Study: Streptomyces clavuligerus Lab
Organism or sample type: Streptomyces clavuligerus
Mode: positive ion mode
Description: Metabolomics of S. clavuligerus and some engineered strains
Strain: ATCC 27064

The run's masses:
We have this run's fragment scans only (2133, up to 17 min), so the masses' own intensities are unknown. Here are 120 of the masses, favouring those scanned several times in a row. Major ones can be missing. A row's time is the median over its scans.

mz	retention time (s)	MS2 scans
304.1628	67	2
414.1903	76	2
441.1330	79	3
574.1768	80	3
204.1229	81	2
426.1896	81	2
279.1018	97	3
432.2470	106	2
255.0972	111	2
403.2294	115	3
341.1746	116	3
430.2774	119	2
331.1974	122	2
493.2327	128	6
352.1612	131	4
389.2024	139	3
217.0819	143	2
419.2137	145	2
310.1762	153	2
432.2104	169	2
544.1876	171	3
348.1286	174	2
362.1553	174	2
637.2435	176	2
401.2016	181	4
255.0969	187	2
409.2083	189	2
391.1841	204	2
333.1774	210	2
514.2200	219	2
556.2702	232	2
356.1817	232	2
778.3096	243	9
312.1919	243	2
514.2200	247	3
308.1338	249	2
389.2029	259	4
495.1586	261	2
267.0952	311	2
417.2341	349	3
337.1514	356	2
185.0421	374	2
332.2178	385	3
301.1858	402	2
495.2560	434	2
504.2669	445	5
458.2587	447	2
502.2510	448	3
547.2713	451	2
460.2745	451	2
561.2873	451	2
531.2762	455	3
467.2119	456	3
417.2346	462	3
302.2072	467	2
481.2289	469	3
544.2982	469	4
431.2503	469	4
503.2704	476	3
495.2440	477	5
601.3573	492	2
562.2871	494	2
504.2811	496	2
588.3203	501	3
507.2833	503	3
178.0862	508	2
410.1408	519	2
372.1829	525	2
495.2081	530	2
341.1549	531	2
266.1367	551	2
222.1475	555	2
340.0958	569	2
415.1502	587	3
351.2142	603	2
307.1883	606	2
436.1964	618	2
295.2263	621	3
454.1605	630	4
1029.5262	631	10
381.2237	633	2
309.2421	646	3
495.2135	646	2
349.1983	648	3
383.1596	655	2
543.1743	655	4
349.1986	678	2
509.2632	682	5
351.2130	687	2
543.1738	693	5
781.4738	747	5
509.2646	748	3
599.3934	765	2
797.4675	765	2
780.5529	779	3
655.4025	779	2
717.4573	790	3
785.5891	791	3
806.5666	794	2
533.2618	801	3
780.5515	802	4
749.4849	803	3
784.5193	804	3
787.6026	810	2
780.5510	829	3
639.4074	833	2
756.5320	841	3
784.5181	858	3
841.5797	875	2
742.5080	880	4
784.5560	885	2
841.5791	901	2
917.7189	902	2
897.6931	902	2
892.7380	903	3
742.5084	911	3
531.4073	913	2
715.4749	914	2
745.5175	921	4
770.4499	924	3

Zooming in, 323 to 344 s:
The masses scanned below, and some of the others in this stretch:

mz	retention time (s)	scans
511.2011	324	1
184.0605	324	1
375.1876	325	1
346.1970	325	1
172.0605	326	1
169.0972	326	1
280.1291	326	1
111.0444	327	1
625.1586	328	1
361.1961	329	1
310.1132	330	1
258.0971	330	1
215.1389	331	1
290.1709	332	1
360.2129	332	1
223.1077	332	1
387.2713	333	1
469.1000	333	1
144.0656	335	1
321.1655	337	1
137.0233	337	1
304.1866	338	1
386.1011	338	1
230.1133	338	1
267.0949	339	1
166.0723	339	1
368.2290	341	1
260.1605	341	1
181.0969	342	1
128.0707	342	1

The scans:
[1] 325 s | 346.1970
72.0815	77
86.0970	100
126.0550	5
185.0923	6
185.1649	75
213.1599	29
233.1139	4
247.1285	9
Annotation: C15H28N3O6+; most likely C15H27N3O6 as [M+H]+. No structure assigned. Estimated probability 0.96. Class: Polypeptides.
Peaks:
  247.1285: C10H19N2O5+ loss of C5H9NO
  233.1139: C9H17N2O5+
  213.1599: C11H21N2O2+
  185.1649: C10H21N2O+
  185.0923: C8H13N2O3+
  126.0550: C6H8NO2+
  86.0970: C5H12N+
  72.0815: C4H10N+

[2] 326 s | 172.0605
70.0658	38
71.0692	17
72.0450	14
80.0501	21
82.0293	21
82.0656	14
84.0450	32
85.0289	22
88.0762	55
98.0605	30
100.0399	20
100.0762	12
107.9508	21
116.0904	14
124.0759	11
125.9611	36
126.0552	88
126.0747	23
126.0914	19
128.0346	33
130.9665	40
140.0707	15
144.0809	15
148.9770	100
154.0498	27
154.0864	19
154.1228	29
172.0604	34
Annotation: Composition C7H10NO4+; not identified further. Estimated probability 0.99.
Candidates for C7H9NO4 [M+H]+, with the chance of each:
  13% 2-(ethynylamino)pentanedioic acid, C#CNC(CCC(=O)O)C(=O)O
  87% none of these
Peaks:
  172.0604: precursor
  154.0498: C7H8NO3+ loss of H2O
  128.0346: C5H6NO3+ loss of C2H4O
  126.0552: C6H8NO2+ loss of CH2O2
  100.0762: C5H10NO+ loss of C2O3
  100.0399: C4H6NO2+ loss of C3H4O2
  98.0605: C5H8NO+ loss of C2H2O3
  88.0762: C4H10NO+ loss of C3O3
  85.0289: C4H5O2+ loss of C3H5NO2
  84.0450: C4H6NO+ loss of C3H4O3
  82.0656: C5H8N+ loss of C2H2O4
  82.0293: C4H4NO+ loss of C3H6O3
  80.0501: C5H6N+ loss of C2H4O4
  72.0450: C3H6NO+
  70.0658: C4H8N+

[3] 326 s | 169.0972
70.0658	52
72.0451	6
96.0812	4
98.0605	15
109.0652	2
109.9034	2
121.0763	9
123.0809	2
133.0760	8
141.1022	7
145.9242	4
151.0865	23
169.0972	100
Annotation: C8H13N2O2+; most likely C8H12N2O2 as [M+H]+. No structure assigned. Estimated probability 0.72.
Candidates for C8H12N2O2 [M+H]+, with the chance of each:
  33% Cyclo(-Ala-Pro), CC1N=C(O)C2CCCN2C1=O
  3% N-ethenyl-N-[2-[ethenyl(formyl)amino]ethyl]formamide, C=CN(C=O)CCN(C=C)C=O
  3% 3-[2-[[(Z)-3-oxoprop-1-enyl]amino]ethylamino]prop-2-enal, O=CC=CNCCNC=CC=O
  61% none of these
Peaks:
  169.0972: precursor
  151.0865: C8H11N2O+ loss of H2O
  141.1022: C7H13N2O+ loss of CO
  133.0760: C8H9N2+ loss of 2 H2O
  121.0763: C7H9N2+ loss of CH4O2
  109.0652: C7H9O+ loss of CH4N2O
  98.0605: C5H8NO+ loss of C3H5NO
  96.0812: C6H10N+ loss of C2H3NO2
  72.0451: C3H6NO+ loss of C5H7NO
  70.0658: C4H8N+ loss of C4H5NO2

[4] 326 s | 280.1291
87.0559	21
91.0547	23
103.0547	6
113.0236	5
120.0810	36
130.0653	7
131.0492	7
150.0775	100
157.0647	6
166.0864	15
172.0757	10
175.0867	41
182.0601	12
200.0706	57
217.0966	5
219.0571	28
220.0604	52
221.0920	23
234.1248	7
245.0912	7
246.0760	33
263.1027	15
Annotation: [M+H]+ of C13H17N3O4; probably asparaginyl-phenylalanine, NC(=O)CC(N)C(=O)NC(Cc1ccccc1)C(=O)O or a near isomer. Estimated probability 0.88.
Peaks:
  263.1027: C13H15N2O4+ loss of NH3
  234.1248: C12H16N3O2+ loss of CH2O2
  221.0920: C11H13N2O3+ loss of C2H5NO
  220.0604: C11H10NO4+ loss of C2H8N2
  217.0966: C12H13N2O2+ loss of CH5NO2
  200.0706: C12H10NO2+
  182.0601: C12H8NO+
  175.0867: C10H11N2O+
  172.0757: C11H10NO+
  166.0864: C9H12NO2+
  157.0647: C11H9O+
  131.0492: C9H7O+
  130.0653: C9H8N+
  120.0810: C8H10N+
  113.0236: C5H5O3+
  103.0547: C8H7+
  91.0547: C7H7+
  87.0559: C3H7N2O+

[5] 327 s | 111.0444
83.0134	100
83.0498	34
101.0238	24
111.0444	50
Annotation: Tentative composition C6H7O2+. Estimated probability 0.68.
Peaks:
  111.0444: precursor
  83.0498: C5H7O+ loss of CO
  83.0134: C4H3O2+ loss of C2H4

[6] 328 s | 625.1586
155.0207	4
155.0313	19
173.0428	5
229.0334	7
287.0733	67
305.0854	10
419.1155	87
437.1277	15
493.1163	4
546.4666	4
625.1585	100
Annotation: Tentative composition C22H34NaO19+.

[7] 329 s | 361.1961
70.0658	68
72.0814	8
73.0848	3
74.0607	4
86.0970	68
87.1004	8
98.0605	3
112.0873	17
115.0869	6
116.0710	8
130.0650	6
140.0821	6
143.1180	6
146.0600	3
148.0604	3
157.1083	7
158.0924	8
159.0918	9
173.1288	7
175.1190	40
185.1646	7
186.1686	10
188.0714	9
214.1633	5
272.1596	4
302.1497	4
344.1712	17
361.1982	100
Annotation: Neutral losses: NH3 to 344.1712, C6H8O6 to 185.1646. Small ions: 173.1288 C8H17N2O2+, 159.0918 C10H11N2+, 158.0924 C6H12N3O2+, 157.1083 C6H13N4O+, 143.1180 C7H15N2O+, 140.0821 C6H10N3O+, 130.0650 C9H8N+, 116.0710 C5H10NO2+, 115.0869 C5H11N2O+, 112.0873 C5H10N3+, 86.0970 C5H12N+, 74.0607 C3H8NO+, 72.0814 C4H10N+. Often a marker: 86.0970 (leucine or isoleucine immonium); isomers are possible.

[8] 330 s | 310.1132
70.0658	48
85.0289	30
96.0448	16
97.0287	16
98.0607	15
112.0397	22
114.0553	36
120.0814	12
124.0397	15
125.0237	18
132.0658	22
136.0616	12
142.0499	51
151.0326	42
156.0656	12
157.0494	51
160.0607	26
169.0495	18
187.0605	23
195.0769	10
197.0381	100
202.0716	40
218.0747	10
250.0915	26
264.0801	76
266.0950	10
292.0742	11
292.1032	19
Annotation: C11H20NO9+; most likely C11H19NO9 as [M+H]+. No structure assigned. Estimated probability 0.90.
Peaks:
  292.1032: C11H18NO8+ loss of H2O
  202.0716: C8H12NO5+
  187.0605: C8H11O5+
  169.0495: C8H9O4+
  160.0607: C6H10NO4+
  157.0494: C7H9O4+
  156.0656: C7H10NO3+
  142.0499: C6H8NO3+
  136.0616: C4H10NO4+
  132.0658: C5H10NO3+
  125.0237: C6H5O3+
  124.0397: C6H6NO2+
  120.0814: C8H10N+
  114.0553: C5H8NO2+
  112.0397: C5H6NO2+
  98.0607: C5H8NO+
  97.0287: C5H5O2+
  96.0448: C5H6NO+
  85.0289: C4H5O2+
  70.0658: C4H8N+

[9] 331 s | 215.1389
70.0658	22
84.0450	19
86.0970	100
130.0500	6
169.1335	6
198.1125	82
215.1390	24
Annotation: C10H19N2O3+; most likely C10H18N2O3 as [M+H]+. No structure assigned. Estimated probability 0.96.
Candidates for C10H18N2O3 [M+H]+, with the chance of each:
  13% 2-amino-5-oxo-5-piperidin-1-ylpentanoic acid, NC(CCC(=O)N1CCCCC1)C(=O)O (in silico)
  87% none of these
Peaks:
  215.1390: precursor
  198.1125: C10H16NO3+ loss of NH3
  169.1335: C9H17N2O+ loss of CH2O2
  130.0500: C5H8NO3+ loss of C5H11N
  86.0970: C5H12N+
  84.0450: C4H6NO+
  70.0658: C4H8N+

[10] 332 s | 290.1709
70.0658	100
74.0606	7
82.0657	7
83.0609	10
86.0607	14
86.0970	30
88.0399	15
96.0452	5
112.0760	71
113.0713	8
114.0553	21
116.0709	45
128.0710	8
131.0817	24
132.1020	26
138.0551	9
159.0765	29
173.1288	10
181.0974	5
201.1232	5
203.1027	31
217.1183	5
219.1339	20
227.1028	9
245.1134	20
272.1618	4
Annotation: Tentative composition C12H24N3O5+. Estimated probability 0.71.
Peaks:
  272.1618: C12H22N3O4+ loss of H2O
  245.1134: C10H17N2O5+ loss of C2H7N
  227.1028: C10H15N2O4+
  219.1339: C9H19N2O4+ loss of C3H5NO
  217.1183: C9H17N2O4+ loss of C3H7NO
  203.1027: C8H15N2O4+ loss of C4H9NO
  201.1232: C9H17N2O3+ loss of C3H7NO2
  181.0974: C9H13N2O2+
  173.1288: C8H17N2O2+
  159.0765: C6H11N2O3+
  138.0551: C7H8NO2+
  132.1020: C6H14NO2+
  131.0817: C5H11N2O2+
  128.0710: C6H10NO2+
  116.0709: C5H10NO2+
  114.0553: C5H8NO2+
  113.0713: C5H9N2O+
  112.0760: C6H10NO+
  96.0452: C5H6NO+
  88.0399: C3H6NO2+
  86.0970: C5H12N+
  86.0607: C4H8NO+
  83.0609: C4H7N2+
  82.0657: C5H8N+
  74.0606: C3H8NO+
  70.0658: C4H8N+

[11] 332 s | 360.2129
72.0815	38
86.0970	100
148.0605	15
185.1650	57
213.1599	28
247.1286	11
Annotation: [M+H]+ of C16H29N3O6; a weak lead is Ile-Val-Glu, CCC(C)C(N)C(=O)NC(C(=O)NC(CCC(=O)O)C(=O)O)C(C)C or something close to it. Estimated probability 0.52. Class: Polypeptides.
Candidates for C16H29N3O6 [M+H]+, with the chance of each:
  29% Ile-Val-Glu, CCC(C)C(N)C(=O)NC(C(=O)NC(CCC(=O)O)C(=O)O)C(C)C
  6% Leu-Val-Glu, CC(C)CC(N)C(=O)NC(C(=O)NC(CCC(=O)O)C(=O)O)C(C)C
  4% Val-Ile-Glu, CCC(C)C(NC(=O)C(N)C(C)C)C(=O)NC(CCC(=O)O)C(=O)O
  61% none of these
Peaks:
  247.1286: C10H19N2O5+
  213.1599: C11H21N2O2+
  185.1650: C10H21N2O+
  148.0605: C5H10NO4+
  86.0970: C5H12N+
  72.0815: C4H10N+

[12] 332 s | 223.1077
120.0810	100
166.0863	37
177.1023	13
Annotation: Neutral formula C11H14N2O3 ([M+H]+); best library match Glycyl-L-phenylalanine, SMILES NCC(=O)NC(Cc1ccccc1)C(=O)O.
Peaks:
  177.1023: C10H13N2O+ loss of CH2O2
  166.0863: C9H12NO2+ loss of C2H3NO
  120.0810: C8H10N+ phenylalanine immonium

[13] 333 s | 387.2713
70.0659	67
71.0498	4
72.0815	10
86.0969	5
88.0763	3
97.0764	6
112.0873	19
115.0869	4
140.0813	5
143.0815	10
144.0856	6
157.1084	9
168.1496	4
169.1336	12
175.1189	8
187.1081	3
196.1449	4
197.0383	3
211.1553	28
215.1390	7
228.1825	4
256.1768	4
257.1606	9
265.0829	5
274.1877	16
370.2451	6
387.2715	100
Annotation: [M+H]+ of C17H34N6O4; a weak lead is Arg-Val-Ile, CCC(C)C(NC(=O)C(NC(=O)C(N)CCCN=C(N)N)C(C)C)C(=O)O or something close to it. Estimated probability 0.50.
Candidates for C17H34N6O4 [M+H]+, with the chance of each:
  17% Arg-Val-Ile, CCC(C)C(NC(=O)C(NC(=O)C(N)CCCN=C(N)N)C(C)C)C(=O)O
  5% Arg-Val-Leu, CC(C)CC(NC(=O)C(NC(=O)C(N)CCCN=C(N)N)C(C)C)C(=O)O
  78% none of these
Peaks:
  387.2715: precursor
  370.2451: C17H32N5O4+ loss of NH3
  274.1877: C11H24N5O3+
  257.1606: C11H21N4O3+
  256.1768: C11H22N5O2+
  228.1825: C10H22N5O+
  215.1390: C10H19N2O3+
  211.1553: C10H19N4O+
  196.1449: C10H18N3O+
  187.1081: C8H15N2O3+
  175.1189: C6H15N4O2+
  169.1336: C9H17N2O+
  168.1496: C9H18N3+
  157.1084: C6H13N4O+
  143.0815: C6H11N2O2+
  140.0813: C6H10N3O+
  115.0869: C5H11N2O+
  112.0873: C5H10N3+
  97.0764: C5H9N2+
  88.0763: C4H10NO+
  86.0969: C5H12N+
  72.0815: C4H10N+
  71.0498: C4H7O+
  70.0659: C4H8N+

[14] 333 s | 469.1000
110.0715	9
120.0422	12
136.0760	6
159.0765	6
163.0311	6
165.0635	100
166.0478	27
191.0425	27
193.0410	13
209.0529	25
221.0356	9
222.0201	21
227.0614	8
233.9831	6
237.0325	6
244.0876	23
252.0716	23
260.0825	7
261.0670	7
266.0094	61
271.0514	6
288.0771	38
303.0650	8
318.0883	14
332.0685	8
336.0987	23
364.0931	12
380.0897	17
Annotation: [M+Na]+ of C16H22N4O9S; probably Cephamycin C, COC1(NC(=O)CCCC(N)C(=O)O)C(=O)N2C(C(=O)O)=C(COC(N)=O)CSC21 or a near isomer. Estimated probability 0.83.
Candidates for C16H22N4O9S [M+Na]+, with the chance of each:
  43% Cephamycin C, COC1(NC(=O)CCCC(N)C(=O)O)C(=O)N2C(C(=O)O)=C(COC(N)=O)CSC21
  4% COC1C(=O)N2C(C(=O)O)=C(COC(N)=O)C(NC(=O)CCCC(N)C(=O)O)SC12
  53% none of these
Peaks:
  380.0897: C14H19N3NaO6S+ loss of C2H3NO3
  364.0931: C13H20N2O8S+•
  336.0987: C13H19N3NaO4S+
  332.0685: C13H15N3NaO4S+
  318.0883: C13H17N3NaO3S+
  303.0650: C11H15N2O6S+
  288.0771: C11H16N2O5S+•
  271.0514: C12H12N2NaO2S+
  261.0670: C11H14N2NaO2S+
  260.0825: C11H15N3NaOS+
  252.0716: C8H14NO8+
  233.9831: C8H5NNaO4S+
  222.0201: C8H9NNaO3S+
  166.0478: C6H9NNaO3+
  165.0635: C6H10N2NaO2+
  163.0311: C6H8N2NaS+
  159.0765: C6H11N2O3+
  136.0760: C8H10NO+
  120.0422: C5H7NNaO+
  110.0715: C5H8N3+

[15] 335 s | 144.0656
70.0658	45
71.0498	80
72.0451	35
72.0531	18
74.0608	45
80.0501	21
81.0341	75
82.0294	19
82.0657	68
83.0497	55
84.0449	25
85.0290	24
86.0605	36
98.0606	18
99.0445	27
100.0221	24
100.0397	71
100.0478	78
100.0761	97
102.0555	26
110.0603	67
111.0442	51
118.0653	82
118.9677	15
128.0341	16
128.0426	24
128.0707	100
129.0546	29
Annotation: Composition C6H10NO3+; not identified further. Estimated probability 1.00.
Peaks:
  128.0341: C5H6NO3+ loss of CH4
  102.0555: C4H8NO2+ loss of C2H2O
  100.0761: C5H10NO+ loss of CO2
  100.0397: C4H6NO2+ loss of C2H4O
  99.0445: C5H7O2+ loss of CH3NO
  98.0606: C5H8NO+ loss of CH2O2
  86.0605: C4H8NO+ loss of C2H2O2
  85.0290: C4H5O2+ loss of C2H5NO
  84.0449: C4H6NO+ loss of C2H4O2
  83.0497: C5H7O+ loss of CH3NO2
  82.0657: C5H8N+ loss of CH2O3
  82.0294: C4H4NO+ loss of C2H6O2
  81.0341: C5H5O+ loss of CH5NO2
  80.0501: C5H6N+ loss of CH2O2 + H2O
  74.0608: C3H8NO+ loss of C3H2O2
  72.0451: C3H6NO+ loss of C3H4O2
  71.0498: C4H7O+ loss of C2H3NO2
  70.0658: C4H8N+ loss of C2H2O3

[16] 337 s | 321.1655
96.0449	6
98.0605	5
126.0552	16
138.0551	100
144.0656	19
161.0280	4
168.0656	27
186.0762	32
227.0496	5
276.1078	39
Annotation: Composition C13H25N2O7+; not identified further. Estimated probability 1.00.
Peaks:
  276.1078: C11H18NO7+ loss of C2H7N
  186.0762: C8H12NO4+
  168.0656: C8H10NO3+
  144.0656: C6H10NO3+
  138.0551: C7H8NO2+
  126.0552: C6H8NO2+
  98.0605: C5H8NO+
  96.0449: C5H6NO+

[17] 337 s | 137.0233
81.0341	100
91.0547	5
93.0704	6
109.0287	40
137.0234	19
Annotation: Composition C7H5O3+; not identified further. Estimated probability 1.00.
Peaks:
  137.0234: precursor
  109.0287: C6H5O2+ loss of CO
  81.0341: C5H5O+ loss of C2O2

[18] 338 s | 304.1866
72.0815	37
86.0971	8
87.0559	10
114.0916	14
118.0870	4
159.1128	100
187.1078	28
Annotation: [M+H]+ of C13H25N3O5; a weak lead is Ser-Val-Val, CC(C)C(NC(=O)C(NC(=O)C(N)CO)C(C)C)C(=O)O or something close to it. Estimated probability 0.65.
Peaks:
  187.1078: C8H15N2O3+
  159.1128: C7H15N2O2+
  118.0870: C5H12NO2+
  114.0916: C6H12NO+
  87.0559: C3H7N2O+
  86.0971: C5H12N+
  72.0815: C4H10N+

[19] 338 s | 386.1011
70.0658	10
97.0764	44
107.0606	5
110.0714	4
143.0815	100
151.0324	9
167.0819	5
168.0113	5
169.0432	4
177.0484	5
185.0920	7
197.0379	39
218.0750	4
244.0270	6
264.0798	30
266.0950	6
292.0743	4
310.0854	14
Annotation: C15H20N3O7S+; most likely C15H19N3O7S as [M+H]+. No structure assigned. Estimated probability 0.76.
Peaks:
  310.0854: C13H16N3O4S+ loss of C2H4O3
  264.0798: C12H14N3O2S+
  244.0270: C9H10NO5S+
  218.0750: C11H12N3S+
  197.0379: C8H9N2O2S+
  185.0920: C8H13N2O3+
  177.0484: C9H9N2S+
  169.0432: C7H9N2OS+
  168.0113: C7H6NO2S+
  167.0819: C8H11N2O2+
  151.0324: C7H7N2S+
  143.0815: C6H11N2O2+
  110.0714: C5H8N3+
  107.0606: C6H7N2+
  97.0764: C5H9N2+
  70.0658: C4H8N+

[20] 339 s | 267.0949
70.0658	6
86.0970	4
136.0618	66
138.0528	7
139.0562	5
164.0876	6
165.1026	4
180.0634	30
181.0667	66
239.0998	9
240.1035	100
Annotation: Composition C10H16N2NaO5+; not identified further. This ion alone may not settle the call. Some main peaks are unassigned, so the spectrum may be mixed.

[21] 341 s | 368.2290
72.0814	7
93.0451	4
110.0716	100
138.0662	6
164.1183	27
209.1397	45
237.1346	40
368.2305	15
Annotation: C17H30N5O4+; most likely C17H29N5O4 as [M+H]+. No structure assigned. Estimated probability 0.97.
Candidates for C17H29N5O4 [M+H]+, with the chance of each:
  17% CCC(C)C(NC(=O)C(NC(=O)C(N)Cc1cnc[nH]1)C(C)C)C(=O)O
  6% CC(C)CC(NC(=O)C(NC(=O)C(N)Cc1cnc[nH]1)C(C)C)C(=O)O
  77% none of these
Peaks:
  368.2305: precursor
  237.1346: C11H17N4O2+
  209.1397: C10H17N4O+
  164.1183: C9H14N3+
  138.0662: C6H8N3O+
  110.0716: C5H8N3+
  93.0451: C5H5N2+
  72.0814: C4H10N+

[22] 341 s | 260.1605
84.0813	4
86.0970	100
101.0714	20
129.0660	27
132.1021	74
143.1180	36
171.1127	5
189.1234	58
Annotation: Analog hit: Gly-Ile | CCC(C)C(NC(=O)CN)C(=O)O | [M+H]+ | delta +71.0371 | +C3H5NO. That gives C11H21N3O4 ([M+H]+). The formula is firmer than the structure.
Peaks:
  189.1234: C8H17N2O3+ loss of C3H5NO
  171.1127: C8H15N2O2+ loss of C3H7NO2
  143.1180: C7H15N2O+
  132.1021: C6H14NO2+
  86.0970: C5H12N+
  84.0813: C5H10N+

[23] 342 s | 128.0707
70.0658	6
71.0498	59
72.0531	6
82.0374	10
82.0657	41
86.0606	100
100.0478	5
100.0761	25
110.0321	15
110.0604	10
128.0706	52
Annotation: Composition C6H10NO2+; not identified further. Estimated probability 0.99.
Peaks:
  128.0706: precursor
  110.0604: C6H8NO+ loss of H2O
  100.0761: C5H10NO+ loss of CO
  86.0606: C4H8NO+ loss of C2H2O
  82.0657: C5H8N+ loss of CH2O2
  71.0498: C4H7O+ loss of C2H3NO
  70.0658: C4H8N+ loss of C2H2O2

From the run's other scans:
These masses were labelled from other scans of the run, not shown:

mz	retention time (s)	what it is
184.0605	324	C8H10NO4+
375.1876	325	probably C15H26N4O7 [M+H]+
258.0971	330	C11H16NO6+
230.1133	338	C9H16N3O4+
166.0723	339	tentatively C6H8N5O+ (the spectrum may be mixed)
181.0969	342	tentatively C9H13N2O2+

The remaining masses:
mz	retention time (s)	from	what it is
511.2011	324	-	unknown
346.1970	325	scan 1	probably C15H27N3O6 [M+H]+
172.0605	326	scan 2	C7H10NO4+
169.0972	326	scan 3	probably C8H12N2O2 [M+H]+
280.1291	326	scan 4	likely asparaginyl-phenylalanine or an isomer, C13H17N3O4 [M+H]+
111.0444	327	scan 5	tentatively C6H7O2+
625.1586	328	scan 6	tentatively C22H34NaO19+
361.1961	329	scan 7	unknown
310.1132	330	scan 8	probably C11H19NO9 [M+H]+
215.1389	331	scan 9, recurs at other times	probably C10H18N2O3 [M+H]+ (perhaps background, or a peak's tail)
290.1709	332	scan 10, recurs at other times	tentatively C12H24N3O5+ (perhaps background, or a peak's tail)
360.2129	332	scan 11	tentatively Ile-Val-Glu or an isomer, C16H29N3O6 [M+H]+
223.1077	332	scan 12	putatively Glycyl-L-phenylalanine, C11H14N2O3 [M+H]+
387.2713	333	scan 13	tentatively Arg-Val-Ile or an isomer, C17H34N6O4 [M+H]+
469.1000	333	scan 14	likely Cephamycin C or an isomer, C16H22N4O9S [M+Na]+
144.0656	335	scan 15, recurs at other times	C6H10NO3+ (perhaps background, or a peak's tail)
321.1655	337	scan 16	C13H25N2O7+
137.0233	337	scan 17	C7H5O3+
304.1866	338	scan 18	tentatively Ser-Val-Val or an isomer, C13H25N3O5 [M+H]+
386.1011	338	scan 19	probably C15H19N3O7S [M+H]+
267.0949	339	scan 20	probably C10H16N2NaO5+ (the spectrum may be mixed)
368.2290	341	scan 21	probably C17H29N5O4 [M+H]+
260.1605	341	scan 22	probably C11H21N3O4 [M+H]+
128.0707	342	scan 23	C6H10NO2+